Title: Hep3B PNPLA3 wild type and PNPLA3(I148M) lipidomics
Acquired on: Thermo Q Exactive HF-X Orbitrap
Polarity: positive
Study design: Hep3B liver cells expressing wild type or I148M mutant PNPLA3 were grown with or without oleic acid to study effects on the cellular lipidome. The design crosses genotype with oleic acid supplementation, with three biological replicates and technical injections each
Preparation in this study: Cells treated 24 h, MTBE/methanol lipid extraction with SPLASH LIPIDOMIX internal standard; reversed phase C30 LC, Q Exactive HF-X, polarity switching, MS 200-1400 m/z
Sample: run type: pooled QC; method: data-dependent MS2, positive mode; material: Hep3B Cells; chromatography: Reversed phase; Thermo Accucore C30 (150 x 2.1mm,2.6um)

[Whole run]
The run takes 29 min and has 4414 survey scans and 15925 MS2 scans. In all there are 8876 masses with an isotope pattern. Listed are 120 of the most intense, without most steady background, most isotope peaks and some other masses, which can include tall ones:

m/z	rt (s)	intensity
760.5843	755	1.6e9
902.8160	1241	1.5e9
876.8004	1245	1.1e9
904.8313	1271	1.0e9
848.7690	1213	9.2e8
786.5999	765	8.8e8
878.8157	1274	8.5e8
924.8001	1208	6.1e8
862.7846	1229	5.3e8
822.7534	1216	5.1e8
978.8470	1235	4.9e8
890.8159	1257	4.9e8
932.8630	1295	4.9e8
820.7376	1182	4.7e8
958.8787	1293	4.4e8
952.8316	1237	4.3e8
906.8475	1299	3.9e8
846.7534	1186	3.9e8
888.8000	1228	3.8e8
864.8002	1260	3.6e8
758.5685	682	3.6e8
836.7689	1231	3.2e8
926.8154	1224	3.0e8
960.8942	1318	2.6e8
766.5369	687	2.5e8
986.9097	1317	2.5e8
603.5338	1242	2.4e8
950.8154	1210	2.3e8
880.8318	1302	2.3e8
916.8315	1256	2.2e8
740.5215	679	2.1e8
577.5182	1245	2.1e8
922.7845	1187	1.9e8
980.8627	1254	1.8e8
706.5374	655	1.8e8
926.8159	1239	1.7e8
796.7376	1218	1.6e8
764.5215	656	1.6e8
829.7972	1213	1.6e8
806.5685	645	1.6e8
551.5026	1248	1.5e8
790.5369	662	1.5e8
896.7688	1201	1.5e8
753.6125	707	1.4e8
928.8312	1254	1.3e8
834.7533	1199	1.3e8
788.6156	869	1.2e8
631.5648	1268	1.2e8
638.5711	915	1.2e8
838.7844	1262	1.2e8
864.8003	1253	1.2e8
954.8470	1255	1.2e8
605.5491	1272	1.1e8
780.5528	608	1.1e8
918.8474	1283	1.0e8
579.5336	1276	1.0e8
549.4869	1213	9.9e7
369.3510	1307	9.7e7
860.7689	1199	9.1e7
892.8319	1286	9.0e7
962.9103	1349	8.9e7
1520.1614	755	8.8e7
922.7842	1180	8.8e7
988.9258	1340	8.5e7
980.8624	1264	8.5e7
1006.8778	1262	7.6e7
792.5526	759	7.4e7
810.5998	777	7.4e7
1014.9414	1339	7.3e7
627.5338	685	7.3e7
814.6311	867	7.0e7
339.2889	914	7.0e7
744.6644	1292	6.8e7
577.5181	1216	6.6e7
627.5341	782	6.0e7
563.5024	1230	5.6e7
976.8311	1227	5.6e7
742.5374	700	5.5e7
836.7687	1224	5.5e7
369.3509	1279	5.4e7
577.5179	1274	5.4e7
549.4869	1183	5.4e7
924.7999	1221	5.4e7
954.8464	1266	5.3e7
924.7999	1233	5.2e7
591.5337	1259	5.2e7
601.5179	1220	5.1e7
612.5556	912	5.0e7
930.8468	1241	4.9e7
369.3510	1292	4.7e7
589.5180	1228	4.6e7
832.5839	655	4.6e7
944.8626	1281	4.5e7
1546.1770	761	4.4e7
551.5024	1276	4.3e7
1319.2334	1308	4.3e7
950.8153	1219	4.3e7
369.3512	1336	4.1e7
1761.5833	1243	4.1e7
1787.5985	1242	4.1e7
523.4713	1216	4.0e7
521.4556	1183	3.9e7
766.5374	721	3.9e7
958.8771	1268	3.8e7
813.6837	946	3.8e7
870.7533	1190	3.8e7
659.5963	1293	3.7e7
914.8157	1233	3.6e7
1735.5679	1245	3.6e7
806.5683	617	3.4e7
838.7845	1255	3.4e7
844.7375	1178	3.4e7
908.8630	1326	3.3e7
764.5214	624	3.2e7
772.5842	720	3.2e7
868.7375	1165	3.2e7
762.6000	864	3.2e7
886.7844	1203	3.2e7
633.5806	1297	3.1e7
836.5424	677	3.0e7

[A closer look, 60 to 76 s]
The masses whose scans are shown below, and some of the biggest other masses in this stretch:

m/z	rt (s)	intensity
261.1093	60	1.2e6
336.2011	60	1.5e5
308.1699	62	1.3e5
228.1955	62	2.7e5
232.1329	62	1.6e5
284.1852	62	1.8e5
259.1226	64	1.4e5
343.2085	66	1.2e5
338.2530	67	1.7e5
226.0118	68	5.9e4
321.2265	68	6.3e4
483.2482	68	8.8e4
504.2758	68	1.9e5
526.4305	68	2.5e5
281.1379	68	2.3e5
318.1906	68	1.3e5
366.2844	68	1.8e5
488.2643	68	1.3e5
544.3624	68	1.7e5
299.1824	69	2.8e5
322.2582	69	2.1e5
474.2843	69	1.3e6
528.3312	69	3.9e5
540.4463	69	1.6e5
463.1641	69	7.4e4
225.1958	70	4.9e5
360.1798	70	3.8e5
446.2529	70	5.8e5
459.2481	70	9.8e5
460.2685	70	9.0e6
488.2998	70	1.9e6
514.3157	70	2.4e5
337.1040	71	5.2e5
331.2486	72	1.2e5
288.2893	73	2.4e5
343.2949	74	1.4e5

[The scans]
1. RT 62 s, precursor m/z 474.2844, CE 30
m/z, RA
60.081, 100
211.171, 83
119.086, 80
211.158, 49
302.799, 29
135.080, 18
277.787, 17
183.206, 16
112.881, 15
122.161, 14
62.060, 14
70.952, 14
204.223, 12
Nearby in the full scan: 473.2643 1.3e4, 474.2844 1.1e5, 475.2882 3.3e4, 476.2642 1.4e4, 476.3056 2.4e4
Tentative composition C27H40NO6+.

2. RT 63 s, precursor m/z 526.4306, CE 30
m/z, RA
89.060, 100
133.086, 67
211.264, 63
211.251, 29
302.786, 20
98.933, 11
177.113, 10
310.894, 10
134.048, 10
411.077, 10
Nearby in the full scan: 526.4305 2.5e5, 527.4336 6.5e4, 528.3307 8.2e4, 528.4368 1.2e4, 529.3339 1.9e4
Tentative composition C27H60NO8+. Estimated probability 0.55.

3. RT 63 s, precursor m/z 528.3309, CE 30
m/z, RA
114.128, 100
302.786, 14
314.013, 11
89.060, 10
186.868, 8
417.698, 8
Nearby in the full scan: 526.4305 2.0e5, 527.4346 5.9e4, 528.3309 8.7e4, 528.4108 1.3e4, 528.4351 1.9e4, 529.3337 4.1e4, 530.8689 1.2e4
Tentative formulas, best first: C31H46NO6+, score 0.48. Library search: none.

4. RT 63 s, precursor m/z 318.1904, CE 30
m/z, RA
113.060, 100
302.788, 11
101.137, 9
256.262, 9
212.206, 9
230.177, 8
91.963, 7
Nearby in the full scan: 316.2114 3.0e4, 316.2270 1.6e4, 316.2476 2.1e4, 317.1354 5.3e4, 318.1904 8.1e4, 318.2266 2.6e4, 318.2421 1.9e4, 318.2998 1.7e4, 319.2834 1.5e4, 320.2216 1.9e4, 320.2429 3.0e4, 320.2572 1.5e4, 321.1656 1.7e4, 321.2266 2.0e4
Tentative formulas, best first: C15H28NO6+, score 0.23. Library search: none.

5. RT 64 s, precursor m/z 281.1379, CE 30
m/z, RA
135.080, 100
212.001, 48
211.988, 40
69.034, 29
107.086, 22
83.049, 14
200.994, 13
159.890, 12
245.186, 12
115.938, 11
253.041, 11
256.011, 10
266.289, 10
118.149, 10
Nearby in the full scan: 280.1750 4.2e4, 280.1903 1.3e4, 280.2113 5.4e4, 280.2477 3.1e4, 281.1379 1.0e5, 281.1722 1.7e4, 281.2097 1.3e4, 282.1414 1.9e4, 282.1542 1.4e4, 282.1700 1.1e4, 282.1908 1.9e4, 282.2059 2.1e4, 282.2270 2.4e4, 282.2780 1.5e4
Tentative composition C15H21O5+. Estimated probability 0.55.
Assigned peaks: m/z 69.034 C4H5O+; m/z 83.049 C5H7O+; m/z 107.086 C8H11+; m/z 135.080 C9H11O+
Structure candidates for C15H20O5 [M+H]+, most likely first: 10% C=C(C)C(=O)OC1C2CC3C(COC31)C2COC(C)=O; 90% other

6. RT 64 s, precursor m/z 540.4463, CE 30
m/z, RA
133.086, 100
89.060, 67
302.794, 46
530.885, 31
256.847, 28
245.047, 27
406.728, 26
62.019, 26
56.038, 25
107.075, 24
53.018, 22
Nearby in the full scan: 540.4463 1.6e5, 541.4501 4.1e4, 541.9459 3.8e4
Tentative composition C28H62NO8+. Some main peaks are unassigned, so the spectrum may be mixed.

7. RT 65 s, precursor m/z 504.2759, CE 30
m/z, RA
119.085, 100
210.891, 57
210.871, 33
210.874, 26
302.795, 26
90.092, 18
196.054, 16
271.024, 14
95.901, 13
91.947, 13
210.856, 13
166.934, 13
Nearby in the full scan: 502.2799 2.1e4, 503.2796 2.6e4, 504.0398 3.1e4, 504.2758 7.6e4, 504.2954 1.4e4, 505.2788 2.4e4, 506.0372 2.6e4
No confident formula. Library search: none.

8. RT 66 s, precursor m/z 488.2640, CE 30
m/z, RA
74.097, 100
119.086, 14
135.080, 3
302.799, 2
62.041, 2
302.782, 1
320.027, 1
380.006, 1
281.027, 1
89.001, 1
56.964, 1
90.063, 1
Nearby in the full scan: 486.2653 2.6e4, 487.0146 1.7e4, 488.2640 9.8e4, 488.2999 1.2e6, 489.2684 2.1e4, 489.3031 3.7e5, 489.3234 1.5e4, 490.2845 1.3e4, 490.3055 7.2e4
Tentative formulas, best first: C27H38NO7+, score 0.61. Under C27H38NO7+: assigned product ions: 119.086 C9H11+, 74.097 C4H12N+. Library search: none. The spectrum may be mixed.

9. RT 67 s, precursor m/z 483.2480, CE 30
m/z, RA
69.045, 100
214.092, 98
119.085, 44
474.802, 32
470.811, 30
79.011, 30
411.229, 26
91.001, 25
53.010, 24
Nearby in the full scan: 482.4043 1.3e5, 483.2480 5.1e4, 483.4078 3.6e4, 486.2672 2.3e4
No confident formula. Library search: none.

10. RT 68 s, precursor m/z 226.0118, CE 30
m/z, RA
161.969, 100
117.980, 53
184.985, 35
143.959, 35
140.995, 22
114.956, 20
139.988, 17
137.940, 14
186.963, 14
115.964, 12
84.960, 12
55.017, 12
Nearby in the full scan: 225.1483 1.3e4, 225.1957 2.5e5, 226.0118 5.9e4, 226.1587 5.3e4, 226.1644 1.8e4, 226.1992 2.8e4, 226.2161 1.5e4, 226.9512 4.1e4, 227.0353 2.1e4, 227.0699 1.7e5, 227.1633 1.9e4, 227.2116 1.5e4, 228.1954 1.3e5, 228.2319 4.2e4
Reads as inorganic or metal-containing ion. Estimated probability 0.80. The spectrum may be mixed.

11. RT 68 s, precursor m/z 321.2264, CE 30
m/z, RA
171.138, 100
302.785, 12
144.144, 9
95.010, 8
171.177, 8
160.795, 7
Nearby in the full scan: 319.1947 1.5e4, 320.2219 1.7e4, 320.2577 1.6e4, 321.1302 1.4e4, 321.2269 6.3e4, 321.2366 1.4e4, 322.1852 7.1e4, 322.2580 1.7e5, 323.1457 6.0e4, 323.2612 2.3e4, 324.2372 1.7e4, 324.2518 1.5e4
Tentative composition C16H33O6+. Estimated probability 0.52.
Assigned peaks: m/z 171.138 C10H19O2+
Structure candidates for C16H32O6 [M+H]+, most likely first: 22% 2-[2-[2-(2-hydroxyethoxy)ethoxy]ethoxy]ethyl octanoate, CCCCCCCC(=O)OCCOCCOCCOCCO; 78% other

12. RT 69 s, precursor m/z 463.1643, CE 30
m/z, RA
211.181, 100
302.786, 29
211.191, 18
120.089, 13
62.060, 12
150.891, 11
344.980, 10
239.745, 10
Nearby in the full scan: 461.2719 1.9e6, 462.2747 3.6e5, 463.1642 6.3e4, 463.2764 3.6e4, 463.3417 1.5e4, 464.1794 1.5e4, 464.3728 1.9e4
Tentative formulas, best first: C29H23N2O4+, score 0.14. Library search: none.

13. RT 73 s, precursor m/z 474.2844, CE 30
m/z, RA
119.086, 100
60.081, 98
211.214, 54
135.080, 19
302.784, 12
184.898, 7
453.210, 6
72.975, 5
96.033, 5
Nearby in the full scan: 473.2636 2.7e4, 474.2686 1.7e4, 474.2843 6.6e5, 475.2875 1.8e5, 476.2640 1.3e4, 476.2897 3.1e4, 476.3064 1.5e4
No confident formula. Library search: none.

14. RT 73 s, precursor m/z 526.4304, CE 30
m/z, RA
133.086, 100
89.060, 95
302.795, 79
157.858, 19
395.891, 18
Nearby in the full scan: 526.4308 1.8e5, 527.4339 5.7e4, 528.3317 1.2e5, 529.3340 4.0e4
Ion C27H60NO8+, likely [M+NH4]+ of C27H56O8; structure open. Estimated probability 0.92. Likely class: Organooxygen compounds. A better scan would help confirm this.
Structure candidates for C27H56O8 [M+NH4]+, most likely first: 17% CCCCCCCCCCCCCOCCOCCOCCOCCOCCOCCOCCO; 9% CCCCCCCCCCCC(C)OCCOCCOCCOCCOCCOCCOCCO (in silico); 74% other

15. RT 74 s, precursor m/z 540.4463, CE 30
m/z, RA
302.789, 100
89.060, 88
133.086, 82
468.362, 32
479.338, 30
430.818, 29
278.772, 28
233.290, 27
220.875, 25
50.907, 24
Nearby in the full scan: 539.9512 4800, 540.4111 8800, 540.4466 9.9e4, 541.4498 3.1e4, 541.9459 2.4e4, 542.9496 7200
Tentative composition C28H62NO8+. Some main peaks are unassigned, so the spectrum may be mixed.

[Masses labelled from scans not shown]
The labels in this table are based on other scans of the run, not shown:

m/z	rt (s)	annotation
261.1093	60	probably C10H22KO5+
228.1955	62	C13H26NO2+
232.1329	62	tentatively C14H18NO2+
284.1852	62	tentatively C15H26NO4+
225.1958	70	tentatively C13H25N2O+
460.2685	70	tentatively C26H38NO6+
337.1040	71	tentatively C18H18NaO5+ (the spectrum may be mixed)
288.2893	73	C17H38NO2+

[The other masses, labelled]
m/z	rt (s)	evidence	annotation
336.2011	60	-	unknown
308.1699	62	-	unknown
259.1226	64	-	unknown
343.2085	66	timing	probably [M+Na]+ of the molecule that gives 321.2265 (tentatively C16H32O6)
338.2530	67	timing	probably [M+NH4]+ of the molecule that gives 321.2265 (tentatively C16H32O6)
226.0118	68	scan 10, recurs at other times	probably an inorganic or metal-containing ion (perhaps background, or a peak's tail)
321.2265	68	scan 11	tentatively C16H33O6+, which with 343.2085 and 338.2530 fits [M+H]+ of C16H32O6
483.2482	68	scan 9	unknown
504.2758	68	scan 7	unknown
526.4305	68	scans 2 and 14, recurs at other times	probably C27H56O8 [M+NH4]+ (perhaps background, or a peak's tail)
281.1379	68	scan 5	tentatively C15H21O5+
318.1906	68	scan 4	unknown
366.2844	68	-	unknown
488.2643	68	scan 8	unknown
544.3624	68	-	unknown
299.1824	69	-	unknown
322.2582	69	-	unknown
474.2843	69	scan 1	tentatively C27H40NO6+
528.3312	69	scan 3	unknown
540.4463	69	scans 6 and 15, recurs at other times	tentatively C28H62NO8+ (the spectrum may be mixed) (perhaps background, or a peak's tail)
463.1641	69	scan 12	unknown
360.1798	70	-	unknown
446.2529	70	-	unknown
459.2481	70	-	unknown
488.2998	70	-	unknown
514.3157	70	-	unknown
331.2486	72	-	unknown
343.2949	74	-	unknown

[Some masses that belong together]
- At 68 s, 3 masses probably come from one molecule, C16H32O6: 321.2265 [M+H]+, 343.2085 [M+Na]+ and 338.2530 [M+NH4]+.